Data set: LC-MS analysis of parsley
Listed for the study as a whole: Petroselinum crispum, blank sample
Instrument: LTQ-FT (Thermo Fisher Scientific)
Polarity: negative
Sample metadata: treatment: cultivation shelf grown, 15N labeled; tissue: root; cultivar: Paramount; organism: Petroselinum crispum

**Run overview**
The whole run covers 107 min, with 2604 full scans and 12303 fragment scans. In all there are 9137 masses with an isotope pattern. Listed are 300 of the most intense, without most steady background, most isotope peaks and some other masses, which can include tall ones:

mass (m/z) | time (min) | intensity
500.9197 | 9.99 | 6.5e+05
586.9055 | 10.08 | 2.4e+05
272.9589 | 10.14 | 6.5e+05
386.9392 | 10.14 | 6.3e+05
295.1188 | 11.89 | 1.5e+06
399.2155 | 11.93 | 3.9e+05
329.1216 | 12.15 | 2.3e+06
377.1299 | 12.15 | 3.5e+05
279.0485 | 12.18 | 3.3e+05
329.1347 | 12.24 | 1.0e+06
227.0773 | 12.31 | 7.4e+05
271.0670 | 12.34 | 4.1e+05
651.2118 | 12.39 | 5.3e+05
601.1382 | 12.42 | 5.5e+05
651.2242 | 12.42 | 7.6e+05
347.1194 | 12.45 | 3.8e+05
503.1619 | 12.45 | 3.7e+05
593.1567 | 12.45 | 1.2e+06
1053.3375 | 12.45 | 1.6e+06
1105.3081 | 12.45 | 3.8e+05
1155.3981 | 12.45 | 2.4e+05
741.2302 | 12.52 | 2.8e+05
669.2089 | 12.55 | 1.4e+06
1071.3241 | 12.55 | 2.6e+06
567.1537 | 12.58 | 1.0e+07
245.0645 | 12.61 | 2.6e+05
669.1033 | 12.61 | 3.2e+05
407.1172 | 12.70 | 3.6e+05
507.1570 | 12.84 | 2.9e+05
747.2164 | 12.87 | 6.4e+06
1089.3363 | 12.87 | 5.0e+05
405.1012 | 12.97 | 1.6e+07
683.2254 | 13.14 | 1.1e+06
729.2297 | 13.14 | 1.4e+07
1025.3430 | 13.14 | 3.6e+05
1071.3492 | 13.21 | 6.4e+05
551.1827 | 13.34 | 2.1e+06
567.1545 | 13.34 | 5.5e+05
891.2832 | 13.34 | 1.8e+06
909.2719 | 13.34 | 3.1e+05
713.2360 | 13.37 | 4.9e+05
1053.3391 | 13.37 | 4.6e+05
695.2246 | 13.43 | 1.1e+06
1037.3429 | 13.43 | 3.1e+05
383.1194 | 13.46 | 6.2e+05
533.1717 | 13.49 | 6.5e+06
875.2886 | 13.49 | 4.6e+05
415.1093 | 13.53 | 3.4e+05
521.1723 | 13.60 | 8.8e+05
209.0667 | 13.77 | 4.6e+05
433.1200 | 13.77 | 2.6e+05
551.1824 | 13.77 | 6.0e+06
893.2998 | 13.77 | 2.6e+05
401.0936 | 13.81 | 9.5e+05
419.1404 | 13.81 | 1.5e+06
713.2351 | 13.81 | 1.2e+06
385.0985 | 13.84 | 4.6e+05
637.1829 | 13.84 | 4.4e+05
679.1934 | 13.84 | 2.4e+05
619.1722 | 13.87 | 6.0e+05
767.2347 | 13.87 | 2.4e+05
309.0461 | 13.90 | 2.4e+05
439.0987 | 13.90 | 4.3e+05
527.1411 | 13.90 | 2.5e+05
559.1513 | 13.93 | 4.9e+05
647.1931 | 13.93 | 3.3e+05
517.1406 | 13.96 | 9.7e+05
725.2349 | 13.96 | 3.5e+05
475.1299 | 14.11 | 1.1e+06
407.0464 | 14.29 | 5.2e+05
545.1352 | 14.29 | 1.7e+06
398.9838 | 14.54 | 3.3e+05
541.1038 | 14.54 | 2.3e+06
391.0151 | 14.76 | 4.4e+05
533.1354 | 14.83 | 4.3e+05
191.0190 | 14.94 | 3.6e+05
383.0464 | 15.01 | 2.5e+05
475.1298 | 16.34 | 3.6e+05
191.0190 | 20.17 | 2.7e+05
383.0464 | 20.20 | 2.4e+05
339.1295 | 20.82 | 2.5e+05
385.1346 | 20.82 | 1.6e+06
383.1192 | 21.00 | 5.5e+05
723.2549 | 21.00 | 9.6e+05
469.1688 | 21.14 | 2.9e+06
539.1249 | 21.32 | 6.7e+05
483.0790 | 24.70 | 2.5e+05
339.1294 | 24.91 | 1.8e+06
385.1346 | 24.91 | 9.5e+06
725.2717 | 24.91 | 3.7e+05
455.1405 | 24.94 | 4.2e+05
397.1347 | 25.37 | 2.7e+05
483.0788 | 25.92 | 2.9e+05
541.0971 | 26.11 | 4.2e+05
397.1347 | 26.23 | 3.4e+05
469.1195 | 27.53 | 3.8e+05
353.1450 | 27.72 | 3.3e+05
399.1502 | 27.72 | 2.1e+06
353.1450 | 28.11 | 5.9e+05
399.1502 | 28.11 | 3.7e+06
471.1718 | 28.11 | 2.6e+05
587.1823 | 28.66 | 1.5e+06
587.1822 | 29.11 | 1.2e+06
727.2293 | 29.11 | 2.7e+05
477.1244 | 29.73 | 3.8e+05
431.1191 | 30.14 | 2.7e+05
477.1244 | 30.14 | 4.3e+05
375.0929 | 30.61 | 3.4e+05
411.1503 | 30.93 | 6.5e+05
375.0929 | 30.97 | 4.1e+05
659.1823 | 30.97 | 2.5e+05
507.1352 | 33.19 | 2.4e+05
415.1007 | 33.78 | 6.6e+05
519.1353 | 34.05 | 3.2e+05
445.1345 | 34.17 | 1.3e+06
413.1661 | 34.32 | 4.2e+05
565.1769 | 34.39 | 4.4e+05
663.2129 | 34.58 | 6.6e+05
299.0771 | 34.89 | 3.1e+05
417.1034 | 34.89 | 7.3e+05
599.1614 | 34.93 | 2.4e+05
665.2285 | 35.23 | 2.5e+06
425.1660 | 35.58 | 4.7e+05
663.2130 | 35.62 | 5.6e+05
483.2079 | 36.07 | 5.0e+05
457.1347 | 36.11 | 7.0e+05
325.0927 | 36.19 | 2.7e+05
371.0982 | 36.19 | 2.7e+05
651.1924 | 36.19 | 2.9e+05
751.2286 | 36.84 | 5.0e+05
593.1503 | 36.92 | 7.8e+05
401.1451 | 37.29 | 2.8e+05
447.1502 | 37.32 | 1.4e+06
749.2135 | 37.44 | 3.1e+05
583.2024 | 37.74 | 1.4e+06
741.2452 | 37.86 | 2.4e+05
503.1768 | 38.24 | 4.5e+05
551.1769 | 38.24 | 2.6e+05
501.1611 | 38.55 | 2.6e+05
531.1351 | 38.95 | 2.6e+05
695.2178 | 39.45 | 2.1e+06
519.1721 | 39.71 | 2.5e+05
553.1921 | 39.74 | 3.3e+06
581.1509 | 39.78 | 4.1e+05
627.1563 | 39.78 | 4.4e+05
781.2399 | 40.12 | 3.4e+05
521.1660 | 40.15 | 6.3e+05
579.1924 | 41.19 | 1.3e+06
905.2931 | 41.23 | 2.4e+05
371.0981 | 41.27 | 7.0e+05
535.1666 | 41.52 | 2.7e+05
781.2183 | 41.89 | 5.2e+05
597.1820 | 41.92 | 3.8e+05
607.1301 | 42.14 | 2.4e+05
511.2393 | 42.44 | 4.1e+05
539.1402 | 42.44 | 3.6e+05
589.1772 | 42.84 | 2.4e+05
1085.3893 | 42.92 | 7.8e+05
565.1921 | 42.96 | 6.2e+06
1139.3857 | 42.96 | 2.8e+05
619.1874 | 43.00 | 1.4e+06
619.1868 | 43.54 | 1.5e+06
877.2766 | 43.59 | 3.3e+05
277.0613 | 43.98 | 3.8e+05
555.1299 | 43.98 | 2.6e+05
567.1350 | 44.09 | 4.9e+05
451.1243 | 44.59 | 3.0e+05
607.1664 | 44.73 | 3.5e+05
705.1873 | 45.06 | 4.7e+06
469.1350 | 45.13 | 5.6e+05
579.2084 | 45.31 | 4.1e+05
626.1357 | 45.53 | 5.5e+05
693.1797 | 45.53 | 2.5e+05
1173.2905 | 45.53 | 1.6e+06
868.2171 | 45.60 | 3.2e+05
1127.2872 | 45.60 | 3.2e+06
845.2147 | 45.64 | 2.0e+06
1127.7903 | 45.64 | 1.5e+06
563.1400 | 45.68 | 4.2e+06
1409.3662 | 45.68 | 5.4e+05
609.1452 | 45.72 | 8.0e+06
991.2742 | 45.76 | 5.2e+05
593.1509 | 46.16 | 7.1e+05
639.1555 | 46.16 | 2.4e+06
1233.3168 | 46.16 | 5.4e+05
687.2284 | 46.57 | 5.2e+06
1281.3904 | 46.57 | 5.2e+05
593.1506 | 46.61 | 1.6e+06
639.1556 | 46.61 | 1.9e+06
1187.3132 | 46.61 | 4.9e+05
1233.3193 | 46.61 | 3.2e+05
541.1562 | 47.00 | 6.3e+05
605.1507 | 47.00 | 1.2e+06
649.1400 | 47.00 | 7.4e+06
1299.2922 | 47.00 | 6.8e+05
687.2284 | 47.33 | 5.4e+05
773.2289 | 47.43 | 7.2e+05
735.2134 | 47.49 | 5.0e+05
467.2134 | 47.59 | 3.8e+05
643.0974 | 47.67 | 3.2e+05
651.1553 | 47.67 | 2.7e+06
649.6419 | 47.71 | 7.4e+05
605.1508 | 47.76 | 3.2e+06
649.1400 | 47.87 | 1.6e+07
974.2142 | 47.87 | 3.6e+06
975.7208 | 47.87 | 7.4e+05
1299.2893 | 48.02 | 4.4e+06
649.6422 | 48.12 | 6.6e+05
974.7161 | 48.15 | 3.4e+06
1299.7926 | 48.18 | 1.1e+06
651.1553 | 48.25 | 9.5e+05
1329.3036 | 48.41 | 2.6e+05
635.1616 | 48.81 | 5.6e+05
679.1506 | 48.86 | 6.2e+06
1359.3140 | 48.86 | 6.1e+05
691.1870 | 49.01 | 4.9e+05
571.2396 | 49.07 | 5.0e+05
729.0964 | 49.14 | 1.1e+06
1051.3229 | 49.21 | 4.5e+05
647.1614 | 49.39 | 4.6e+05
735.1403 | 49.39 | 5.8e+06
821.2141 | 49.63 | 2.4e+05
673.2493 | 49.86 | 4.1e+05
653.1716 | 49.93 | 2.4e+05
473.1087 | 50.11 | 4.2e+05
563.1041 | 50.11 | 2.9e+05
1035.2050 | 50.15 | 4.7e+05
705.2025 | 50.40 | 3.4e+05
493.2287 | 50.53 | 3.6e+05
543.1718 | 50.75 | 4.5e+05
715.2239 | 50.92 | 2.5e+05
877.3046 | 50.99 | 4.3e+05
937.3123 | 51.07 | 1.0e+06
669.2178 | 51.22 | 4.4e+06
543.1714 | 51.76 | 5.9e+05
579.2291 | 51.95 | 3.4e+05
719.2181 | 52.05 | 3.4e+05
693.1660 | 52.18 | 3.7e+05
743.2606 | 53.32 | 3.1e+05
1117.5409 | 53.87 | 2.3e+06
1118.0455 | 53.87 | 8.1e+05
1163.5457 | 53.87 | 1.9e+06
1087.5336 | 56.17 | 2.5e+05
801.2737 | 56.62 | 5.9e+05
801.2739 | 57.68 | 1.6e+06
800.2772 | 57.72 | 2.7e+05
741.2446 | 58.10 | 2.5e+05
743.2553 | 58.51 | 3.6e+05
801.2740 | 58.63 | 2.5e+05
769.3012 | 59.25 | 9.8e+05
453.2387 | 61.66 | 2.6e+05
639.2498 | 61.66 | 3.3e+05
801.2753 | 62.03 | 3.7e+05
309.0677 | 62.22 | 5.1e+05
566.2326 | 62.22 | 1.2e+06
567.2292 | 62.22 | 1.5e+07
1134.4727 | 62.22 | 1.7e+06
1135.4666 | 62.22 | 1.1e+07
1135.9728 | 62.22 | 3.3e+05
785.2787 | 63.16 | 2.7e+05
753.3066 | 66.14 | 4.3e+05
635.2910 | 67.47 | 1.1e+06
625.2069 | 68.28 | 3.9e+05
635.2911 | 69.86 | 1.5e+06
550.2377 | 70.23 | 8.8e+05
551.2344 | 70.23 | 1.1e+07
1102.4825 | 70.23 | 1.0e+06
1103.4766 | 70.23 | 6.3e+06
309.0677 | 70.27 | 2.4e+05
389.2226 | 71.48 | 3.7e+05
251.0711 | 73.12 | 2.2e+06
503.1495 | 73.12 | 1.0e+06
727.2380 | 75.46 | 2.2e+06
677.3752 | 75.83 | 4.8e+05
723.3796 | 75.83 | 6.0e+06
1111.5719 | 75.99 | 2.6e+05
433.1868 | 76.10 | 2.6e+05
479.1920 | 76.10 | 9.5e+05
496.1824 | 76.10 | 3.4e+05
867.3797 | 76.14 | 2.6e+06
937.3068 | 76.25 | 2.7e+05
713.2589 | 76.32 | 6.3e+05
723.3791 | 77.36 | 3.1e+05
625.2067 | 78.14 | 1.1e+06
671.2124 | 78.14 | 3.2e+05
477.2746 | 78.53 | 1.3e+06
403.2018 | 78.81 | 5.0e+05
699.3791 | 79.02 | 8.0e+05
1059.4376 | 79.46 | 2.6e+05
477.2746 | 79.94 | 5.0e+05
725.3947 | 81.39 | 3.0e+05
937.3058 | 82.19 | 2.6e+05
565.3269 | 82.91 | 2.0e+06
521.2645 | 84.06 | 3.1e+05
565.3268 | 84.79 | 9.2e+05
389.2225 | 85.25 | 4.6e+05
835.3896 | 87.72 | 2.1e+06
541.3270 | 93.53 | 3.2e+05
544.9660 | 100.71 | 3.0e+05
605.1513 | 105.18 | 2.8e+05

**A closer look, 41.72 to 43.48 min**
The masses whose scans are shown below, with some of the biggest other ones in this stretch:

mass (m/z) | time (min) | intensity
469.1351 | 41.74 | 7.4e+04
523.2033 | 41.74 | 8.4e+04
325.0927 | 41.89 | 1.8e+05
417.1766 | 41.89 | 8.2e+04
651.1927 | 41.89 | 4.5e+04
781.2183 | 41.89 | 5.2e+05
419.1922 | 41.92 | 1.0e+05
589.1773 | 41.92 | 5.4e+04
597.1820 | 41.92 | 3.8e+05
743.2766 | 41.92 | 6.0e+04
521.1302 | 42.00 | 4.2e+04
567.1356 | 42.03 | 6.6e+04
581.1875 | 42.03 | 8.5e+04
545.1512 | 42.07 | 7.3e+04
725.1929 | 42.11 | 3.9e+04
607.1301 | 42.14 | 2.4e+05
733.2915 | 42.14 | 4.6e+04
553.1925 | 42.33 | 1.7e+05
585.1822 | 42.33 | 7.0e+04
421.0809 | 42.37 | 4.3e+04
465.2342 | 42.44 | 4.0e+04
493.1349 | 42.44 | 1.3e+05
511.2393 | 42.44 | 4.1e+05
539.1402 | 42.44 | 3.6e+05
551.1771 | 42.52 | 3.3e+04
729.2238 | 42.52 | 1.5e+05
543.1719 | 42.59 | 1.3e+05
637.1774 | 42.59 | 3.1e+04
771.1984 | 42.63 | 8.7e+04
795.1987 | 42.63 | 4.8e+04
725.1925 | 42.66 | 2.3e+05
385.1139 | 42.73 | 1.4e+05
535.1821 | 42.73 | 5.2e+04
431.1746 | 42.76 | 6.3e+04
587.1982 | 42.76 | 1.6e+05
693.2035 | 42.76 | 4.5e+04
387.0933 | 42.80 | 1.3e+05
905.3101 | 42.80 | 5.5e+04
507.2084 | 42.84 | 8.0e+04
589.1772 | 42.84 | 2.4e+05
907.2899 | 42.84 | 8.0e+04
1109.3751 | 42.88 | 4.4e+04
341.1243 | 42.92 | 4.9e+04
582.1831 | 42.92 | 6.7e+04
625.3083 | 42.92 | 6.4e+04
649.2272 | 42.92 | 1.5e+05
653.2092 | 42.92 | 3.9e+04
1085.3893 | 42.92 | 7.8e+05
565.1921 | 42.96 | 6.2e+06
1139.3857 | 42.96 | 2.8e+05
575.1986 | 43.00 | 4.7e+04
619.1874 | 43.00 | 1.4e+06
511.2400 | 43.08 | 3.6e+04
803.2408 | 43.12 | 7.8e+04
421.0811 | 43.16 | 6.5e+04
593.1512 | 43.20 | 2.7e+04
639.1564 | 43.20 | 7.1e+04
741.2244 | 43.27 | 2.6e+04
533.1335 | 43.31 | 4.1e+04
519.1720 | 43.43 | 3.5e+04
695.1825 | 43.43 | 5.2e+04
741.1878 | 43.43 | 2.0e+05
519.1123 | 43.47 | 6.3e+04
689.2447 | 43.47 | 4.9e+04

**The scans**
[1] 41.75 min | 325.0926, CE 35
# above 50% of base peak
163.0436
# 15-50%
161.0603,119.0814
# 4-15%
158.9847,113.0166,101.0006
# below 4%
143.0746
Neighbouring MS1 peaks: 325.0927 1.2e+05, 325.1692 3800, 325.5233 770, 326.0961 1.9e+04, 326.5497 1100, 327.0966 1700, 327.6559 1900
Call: Best ion formula, uncertain: C15H17O8-. Some main peaks are unassigned, so the spectrum may be mixed.

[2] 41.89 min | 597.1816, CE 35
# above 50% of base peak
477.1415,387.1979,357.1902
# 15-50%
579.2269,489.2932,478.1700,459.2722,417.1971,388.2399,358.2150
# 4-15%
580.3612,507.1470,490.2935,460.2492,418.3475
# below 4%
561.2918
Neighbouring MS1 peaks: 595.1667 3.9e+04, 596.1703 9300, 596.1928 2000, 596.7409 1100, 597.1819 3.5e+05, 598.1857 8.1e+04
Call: Tentatively Phloretin + C-Hex, C-Hex, O=C(CCc1ccc(O)cc1)c1c(O)c(C2OC(CO)C(O)C(O)C2O)c(O)c(C2OC(CO)C(O)C(O)C2O)c1O (C27H34O15, [M-H]-).

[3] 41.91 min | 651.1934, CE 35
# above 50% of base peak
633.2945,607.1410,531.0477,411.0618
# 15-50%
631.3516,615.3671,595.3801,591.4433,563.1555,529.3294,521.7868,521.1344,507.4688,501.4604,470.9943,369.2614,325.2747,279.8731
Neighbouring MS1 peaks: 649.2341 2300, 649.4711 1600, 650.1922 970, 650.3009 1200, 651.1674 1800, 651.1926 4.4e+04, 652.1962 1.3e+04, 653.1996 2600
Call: Best ion formula, uncertain: C30H35O16-. Some main peaks are unassigned, so the spectrum may be mixed.

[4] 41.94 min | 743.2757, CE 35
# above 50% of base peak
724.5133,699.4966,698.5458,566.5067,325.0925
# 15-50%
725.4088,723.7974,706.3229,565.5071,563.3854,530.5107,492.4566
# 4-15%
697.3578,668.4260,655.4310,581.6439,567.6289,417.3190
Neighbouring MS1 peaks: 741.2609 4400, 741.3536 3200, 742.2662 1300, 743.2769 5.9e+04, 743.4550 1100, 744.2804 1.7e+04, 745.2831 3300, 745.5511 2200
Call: Best ion formula, uncertain: C34H47O18-. Some main peaks are unassigned, so the spectrum may be mixed.

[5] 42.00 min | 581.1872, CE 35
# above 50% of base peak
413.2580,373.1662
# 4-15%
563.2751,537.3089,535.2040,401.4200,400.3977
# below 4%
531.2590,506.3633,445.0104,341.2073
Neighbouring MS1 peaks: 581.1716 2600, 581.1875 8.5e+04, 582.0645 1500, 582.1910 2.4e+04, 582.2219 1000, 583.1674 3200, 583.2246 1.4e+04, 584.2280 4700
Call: Best ion formula, uncertain: C27H33O14-. A better scan would help confirm this.
Annotated peaks: 373.1662 = C21H25O6-

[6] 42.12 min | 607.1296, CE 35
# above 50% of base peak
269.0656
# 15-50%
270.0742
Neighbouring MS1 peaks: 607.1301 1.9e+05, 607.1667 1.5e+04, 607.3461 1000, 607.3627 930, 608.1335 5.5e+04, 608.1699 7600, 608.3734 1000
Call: Best ion formula, uncertain: C27H27O16-.
Annotated peaks: 269.0656 = C12H13O7-; 270.0742 = C12H14O7-•

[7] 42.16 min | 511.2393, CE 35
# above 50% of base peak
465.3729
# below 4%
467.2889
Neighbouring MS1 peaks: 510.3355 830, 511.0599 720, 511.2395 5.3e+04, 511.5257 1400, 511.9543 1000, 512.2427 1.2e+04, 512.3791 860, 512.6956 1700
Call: Best ion formula, uncertain: C22H39O13-. A better scan would help confirm this. Some main peaks are unassigned, so the spectrum may be mixed.

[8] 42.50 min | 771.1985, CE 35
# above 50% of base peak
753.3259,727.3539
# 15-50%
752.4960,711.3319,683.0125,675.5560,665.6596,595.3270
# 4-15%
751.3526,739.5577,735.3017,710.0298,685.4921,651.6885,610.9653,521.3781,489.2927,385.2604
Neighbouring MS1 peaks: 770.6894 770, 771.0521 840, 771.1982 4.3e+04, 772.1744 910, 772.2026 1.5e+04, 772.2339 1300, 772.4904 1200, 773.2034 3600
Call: Best ion formula, uncertain: C33H39O21-. A better scan would help confirm this. Some main peaks are unassigned, so the spectrum may be mixed.

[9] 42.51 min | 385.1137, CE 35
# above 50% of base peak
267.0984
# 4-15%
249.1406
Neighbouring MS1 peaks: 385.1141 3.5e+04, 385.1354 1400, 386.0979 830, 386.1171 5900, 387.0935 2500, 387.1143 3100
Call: Best ion formula, uncertain: C17H21O10-. A better scan would help confirm this. Some main peaks are unassigned, so the spectrum may be mixed.

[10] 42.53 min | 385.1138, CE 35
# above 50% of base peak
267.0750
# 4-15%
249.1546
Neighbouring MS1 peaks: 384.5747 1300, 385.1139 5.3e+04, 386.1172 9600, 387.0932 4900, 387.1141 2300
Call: Best ion formula, uncertain: C17H21O10-. A better scan would help confirm this. Some main peaks are unassigned, so the spectrum may be mixed.

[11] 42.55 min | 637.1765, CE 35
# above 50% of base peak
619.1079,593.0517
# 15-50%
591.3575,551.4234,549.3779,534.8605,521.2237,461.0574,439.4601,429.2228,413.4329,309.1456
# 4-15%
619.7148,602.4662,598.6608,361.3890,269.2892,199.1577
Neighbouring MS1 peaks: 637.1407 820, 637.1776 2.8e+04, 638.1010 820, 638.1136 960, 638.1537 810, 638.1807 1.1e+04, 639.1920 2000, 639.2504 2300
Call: Best ion formula, uncertain: C29H33O16-. Some main peaks are unassigned, so the spectrum may be mixed.

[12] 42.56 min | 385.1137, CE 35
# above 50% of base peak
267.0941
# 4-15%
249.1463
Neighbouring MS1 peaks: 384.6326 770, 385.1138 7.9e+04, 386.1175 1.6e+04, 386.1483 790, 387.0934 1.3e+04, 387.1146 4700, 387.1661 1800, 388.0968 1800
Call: Best ion formula, uncertain: C17H21O10-. A better scan would help confirm this. Some main peaks are unassigned, so the spectrum may be mixed.

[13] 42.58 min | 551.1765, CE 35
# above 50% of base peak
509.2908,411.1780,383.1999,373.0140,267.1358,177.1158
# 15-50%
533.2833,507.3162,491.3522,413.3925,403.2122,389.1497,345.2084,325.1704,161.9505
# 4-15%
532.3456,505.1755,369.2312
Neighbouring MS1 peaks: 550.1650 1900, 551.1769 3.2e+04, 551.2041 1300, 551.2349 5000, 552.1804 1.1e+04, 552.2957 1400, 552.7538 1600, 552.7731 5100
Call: Best ion formula, uncertain: C26H31O13-. Another ion of the same compound would help confirm this. Some main peaks are unassigned, so the spectrum may be mixed.

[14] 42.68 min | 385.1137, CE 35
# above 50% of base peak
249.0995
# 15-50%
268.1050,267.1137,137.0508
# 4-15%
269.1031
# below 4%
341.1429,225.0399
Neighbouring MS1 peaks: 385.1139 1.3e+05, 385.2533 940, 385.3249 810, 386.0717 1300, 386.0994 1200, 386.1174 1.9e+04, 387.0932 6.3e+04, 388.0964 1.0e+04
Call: Best ion formula, uncertain: C17H21O10-. A better scan would help confirm this.

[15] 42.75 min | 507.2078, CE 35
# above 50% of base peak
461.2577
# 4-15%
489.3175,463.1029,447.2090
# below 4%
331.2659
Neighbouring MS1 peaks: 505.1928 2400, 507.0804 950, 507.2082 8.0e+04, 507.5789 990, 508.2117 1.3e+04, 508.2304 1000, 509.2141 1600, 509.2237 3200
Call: Best ion formula, uncertain: C22H35O13-. A better scan would help confirm this. Some main peaks are unassigned, so the spectrum may be mixed.

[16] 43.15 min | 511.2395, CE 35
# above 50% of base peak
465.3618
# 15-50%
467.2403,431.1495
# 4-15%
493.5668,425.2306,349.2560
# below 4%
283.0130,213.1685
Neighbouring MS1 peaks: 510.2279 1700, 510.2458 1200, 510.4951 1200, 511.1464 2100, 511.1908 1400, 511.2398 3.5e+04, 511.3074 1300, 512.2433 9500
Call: Composition C22H39O13-; not identified further. A better scan would help confirm this. Some main peaks are unassigned, so the spectrum may be mixed.

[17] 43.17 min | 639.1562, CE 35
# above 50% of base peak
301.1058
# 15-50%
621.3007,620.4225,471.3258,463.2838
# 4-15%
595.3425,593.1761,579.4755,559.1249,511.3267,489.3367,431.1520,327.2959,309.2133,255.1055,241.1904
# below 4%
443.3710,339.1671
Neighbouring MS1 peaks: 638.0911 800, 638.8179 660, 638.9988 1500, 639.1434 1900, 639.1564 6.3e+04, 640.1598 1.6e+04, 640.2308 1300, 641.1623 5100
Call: Best ion formula, uncertain: C28H31O17-. Some main peaks are unassigned, so the spectrum may be mixed.

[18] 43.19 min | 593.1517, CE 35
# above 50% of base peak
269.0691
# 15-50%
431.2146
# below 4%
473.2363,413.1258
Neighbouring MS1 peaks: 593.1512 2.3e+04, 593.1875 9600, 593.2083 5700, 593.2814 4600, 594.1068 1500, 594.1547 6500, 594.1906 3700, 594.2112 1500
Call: Best ion formula, uncertain: C27H29O15-. Another ion of the same compound would help confirm this.

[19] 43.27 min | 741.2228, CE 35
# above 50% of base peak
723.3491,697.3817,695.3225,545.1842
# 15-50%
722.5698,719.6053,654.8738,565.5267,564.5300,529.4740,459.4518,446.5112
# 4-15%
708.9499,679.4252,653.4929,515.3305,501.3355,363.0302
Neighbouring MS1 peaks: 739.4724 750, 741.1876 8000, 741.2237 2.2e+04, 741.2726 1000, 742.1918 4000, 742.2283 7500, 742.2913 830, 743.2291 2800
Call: Best ion formula, uncertain: C33H41O19-. Some main peaks are unassigned, so the spectrum may be mixed.

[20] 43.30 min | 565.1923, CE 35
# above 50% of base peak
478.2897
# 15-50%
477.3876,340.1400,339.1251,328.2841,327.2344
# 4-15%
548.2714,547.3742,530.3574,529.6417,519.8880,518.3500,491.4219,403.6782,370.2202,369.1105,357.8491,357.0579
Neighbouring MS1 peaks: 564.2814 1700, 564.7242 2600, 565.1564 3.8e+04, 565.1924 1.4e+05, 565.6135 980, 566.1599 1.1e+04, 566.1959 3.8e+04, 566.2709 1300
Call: Best ion formula, uncertain: C27H33O13-. Some main peaks are unassigned, so the spectrum may be mixed.

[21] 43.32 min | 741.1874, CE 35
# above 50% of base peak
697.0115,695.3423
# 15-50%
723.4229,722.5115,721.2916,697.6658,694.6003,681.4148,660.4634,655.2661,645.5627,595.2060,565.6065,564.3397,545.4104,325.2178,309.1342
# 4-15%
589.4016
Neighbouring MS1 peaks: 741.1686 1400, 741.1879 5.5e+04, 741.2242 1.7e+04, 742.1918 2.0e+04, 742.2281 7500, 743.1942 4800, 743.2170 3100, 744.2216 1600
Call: Best ion formula, uncertain: C32H37O20-. Some main peaks are unassigned, so the spectrum may be mixed.

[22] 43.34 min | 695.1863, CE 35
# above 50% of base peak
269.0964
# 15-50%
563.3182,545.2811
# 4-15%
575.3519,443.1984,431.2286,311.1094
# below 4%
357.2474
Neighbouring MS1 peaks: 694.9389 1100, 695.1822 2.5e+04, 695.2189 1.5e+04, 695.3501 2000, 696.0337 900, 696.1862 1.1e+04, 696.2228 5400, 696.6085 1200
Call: Best ion formula, uncertain: C31H35O18-. Another ion of the same compound would help confirm this.
Annotated peaks: 269.0964 = C20H13O-

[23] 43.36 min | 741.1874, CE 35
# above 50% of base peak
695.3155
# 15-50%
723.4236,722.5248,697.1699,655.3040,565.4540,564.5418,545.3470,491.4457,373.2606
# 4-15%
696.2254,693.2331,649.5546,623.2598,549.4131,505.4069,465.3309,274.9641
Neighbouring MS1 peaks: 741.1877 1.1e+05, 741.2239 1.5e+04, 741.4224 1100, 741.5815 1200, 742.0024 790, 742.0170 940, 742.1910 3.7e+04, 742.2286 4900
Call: Best ion formula, uncertain: C32H37O20-. Some main peaks are unassigned, so the spectrum may be mixed.

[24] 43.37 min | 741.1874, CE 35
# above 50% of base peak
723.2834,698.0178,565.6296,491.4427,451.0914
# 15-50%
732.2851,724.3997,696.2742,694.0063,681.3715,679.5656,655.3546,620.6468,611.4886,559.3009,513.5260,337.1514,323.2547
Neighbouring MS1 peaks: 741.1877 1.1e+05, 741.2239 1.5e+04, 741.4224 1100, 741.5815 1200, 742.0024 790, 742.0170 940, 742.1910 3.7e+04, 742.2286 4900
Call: Best ion formula, uncertain: C32H37O20-. Some main peaks are unassigned, so the spectrum may be mixed.

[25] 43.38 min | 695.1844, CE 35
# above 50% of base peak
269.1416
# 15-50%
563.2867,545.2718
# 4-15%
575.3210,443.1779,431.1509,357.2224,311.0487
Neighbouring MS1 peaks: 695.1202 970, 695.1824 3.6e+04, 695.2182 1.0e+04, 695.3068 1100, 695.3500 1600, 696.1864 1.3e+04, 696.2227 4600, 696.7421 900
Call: Best ion formula, uncertain: C31H35O18-. Another ion of the same compound would help confirm this.

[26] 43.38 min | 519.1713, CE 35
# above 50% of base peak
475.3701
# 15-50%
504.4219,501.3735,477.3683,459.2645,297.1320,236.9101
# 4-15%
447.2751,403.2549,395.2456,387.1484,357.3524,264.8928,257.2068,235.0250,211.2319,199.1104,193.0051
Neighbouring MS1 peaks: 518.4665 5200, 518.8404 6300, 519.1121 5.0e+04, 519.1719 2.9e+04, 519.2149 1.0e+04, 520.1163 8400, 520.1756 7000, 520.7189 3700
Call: Best ion formula, uncertain: C22H31O14-. Some main peaks are unassigned, so the spectrum may be mixed. The spectrum may be mixed.

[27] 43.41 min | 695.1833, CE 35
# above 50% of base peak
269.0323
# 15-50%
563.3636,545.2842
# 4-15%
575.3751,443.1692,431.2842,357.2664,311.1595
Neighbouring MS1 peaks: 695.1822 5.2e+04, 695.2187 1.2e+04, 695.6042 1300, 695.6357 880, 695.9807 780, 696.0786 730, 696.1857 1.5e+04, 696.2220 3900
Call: Best ion formula, uncertain: C31H35O18-. Another ion of the same compound would help confirm this.

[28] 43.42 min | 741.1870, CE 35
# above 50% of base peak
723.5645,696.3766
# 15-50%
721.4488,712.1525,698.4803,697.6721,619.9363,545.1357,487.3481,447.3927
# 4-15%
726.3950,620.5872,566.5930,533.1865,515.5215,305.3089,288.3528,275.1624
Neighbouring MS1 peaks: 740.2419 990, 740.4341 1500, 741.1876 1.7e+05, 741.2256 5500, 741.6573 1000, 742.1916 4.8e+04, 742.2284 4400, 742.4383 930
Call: Best ion formula, uncertain: C32H37O20-. Some main peaks are unassigned, so the spectrum may be mixed.

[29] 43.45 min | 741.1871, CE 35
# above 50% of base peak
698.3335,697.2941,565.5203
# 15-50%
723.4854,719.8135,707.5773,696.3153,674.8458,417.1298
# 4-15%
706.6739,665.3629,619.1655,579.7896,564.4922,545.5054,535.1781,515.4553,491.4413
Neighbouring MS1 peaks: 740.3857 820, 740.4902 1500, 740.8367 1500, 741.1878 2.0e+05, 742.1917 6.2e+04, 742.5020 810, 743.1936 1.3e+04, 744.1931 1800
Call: Best ion formula, uncertain: C32H37O20-. Some main peaks are unassigned, so the spectrum may be mixed.

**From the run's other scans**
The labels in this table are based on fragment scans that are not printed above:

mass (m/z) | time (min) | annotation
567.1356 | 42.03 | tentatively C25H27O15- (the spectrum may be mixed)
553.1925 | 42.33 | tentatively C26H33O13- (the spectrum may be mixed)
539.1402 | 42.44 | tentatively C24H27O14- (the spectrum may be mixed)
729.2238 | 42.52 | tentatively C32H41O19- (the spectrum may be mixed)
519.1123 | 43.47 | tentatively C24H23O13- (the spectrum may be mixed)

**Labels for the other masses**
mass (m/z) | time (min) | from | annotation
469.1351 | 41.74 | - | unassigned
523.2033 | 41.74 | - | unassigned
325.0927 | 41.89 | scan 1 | tentatively C15H17O8- (the spectrum may be mixed)
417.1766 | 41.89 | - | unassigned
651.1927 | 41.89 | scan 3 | tentatively C30H35O16- (the spectrum may be mixed)
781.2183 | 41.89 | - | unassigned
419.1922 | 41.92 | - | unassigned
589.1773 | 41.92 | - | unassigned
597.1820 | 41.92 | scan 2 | tentatively Phloretin + C-Hex, C-Hex, C27H34O15 [M-H]-
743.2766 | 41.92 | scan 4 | tentatively C34H47O18- (the spectrum may be mixed)
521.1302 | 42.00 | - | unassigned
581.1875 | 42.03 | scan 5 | tentatively C27H33O14-
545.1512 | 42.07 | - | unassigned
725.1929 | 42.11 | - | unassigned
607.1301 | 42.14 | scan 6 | tentatively C27H27O16-
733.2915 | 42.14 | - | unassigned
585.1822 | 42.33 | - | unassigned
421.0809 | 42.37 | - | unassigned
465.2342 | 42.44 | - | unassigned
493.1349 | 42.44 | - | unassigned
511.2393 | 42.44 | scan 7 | tentatively C22H39O13- (the spectrum may be mixed)
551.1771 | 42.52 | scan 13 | tentatively C26H31O13- (the spectrum may be mixed)
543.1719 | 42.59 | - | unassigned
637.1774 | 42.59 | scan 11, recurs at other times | tentatively C29H33O16- (the spectrum may be mixed) (perhaps background, or a peak's tail)
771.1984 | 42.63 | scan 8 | tentatively C33H39O21- (the spectrum may be mixed)
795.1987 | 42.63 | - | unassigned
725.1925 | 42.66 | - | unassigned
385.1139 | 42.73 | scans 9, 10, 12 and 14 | tentatively C17H21O10- (the spectrum may be mixed)
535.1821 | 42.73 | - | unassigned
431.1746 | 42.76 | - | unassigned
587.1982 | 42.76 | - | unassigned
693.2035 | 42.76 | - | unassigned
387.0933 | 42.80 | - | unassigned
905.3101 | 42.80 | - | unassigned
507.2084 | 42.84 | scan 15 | tentatively C22H35O13- (the spectrum may be mixed)
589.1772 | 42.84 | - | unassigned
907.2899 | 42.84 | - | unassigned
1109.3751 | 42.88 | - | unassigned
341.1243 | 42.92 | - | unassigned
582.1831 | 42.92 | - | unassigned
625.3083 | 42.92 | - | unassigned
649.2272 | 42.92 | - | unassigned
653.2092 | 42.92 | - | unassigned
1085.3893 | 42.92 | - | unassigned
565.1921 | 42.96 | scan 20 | tentatively C27H33O13- (the spectrum may be mixed)
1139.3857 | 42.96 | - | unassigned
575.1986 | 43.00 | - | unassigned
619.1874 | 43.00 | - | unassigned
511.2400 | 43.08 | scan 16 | probably C22H39O13- (the spectrum may be mixed)
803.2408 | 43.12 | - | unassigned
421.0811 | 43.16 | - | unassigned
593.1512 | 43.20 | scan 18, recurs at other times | tentatively C27H29O15- (perhaps background, or a peak's tail)
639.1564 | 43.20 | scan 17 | tentatively C28H31O17- (the spectrum may be mixed)
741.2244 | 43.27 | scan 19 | tentatively C33H41O19- (the spectrum may be mixed)
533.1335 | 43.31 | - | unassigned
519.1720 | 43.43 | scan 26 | tentatively C22H31O14- (the spectrum may be mixed)
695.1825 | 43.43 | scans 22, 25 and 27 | tentatively C31H35O18-
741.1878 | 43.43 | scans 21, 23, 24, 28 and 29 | tentatively C32H37O20- (the spectrum may be mixed)
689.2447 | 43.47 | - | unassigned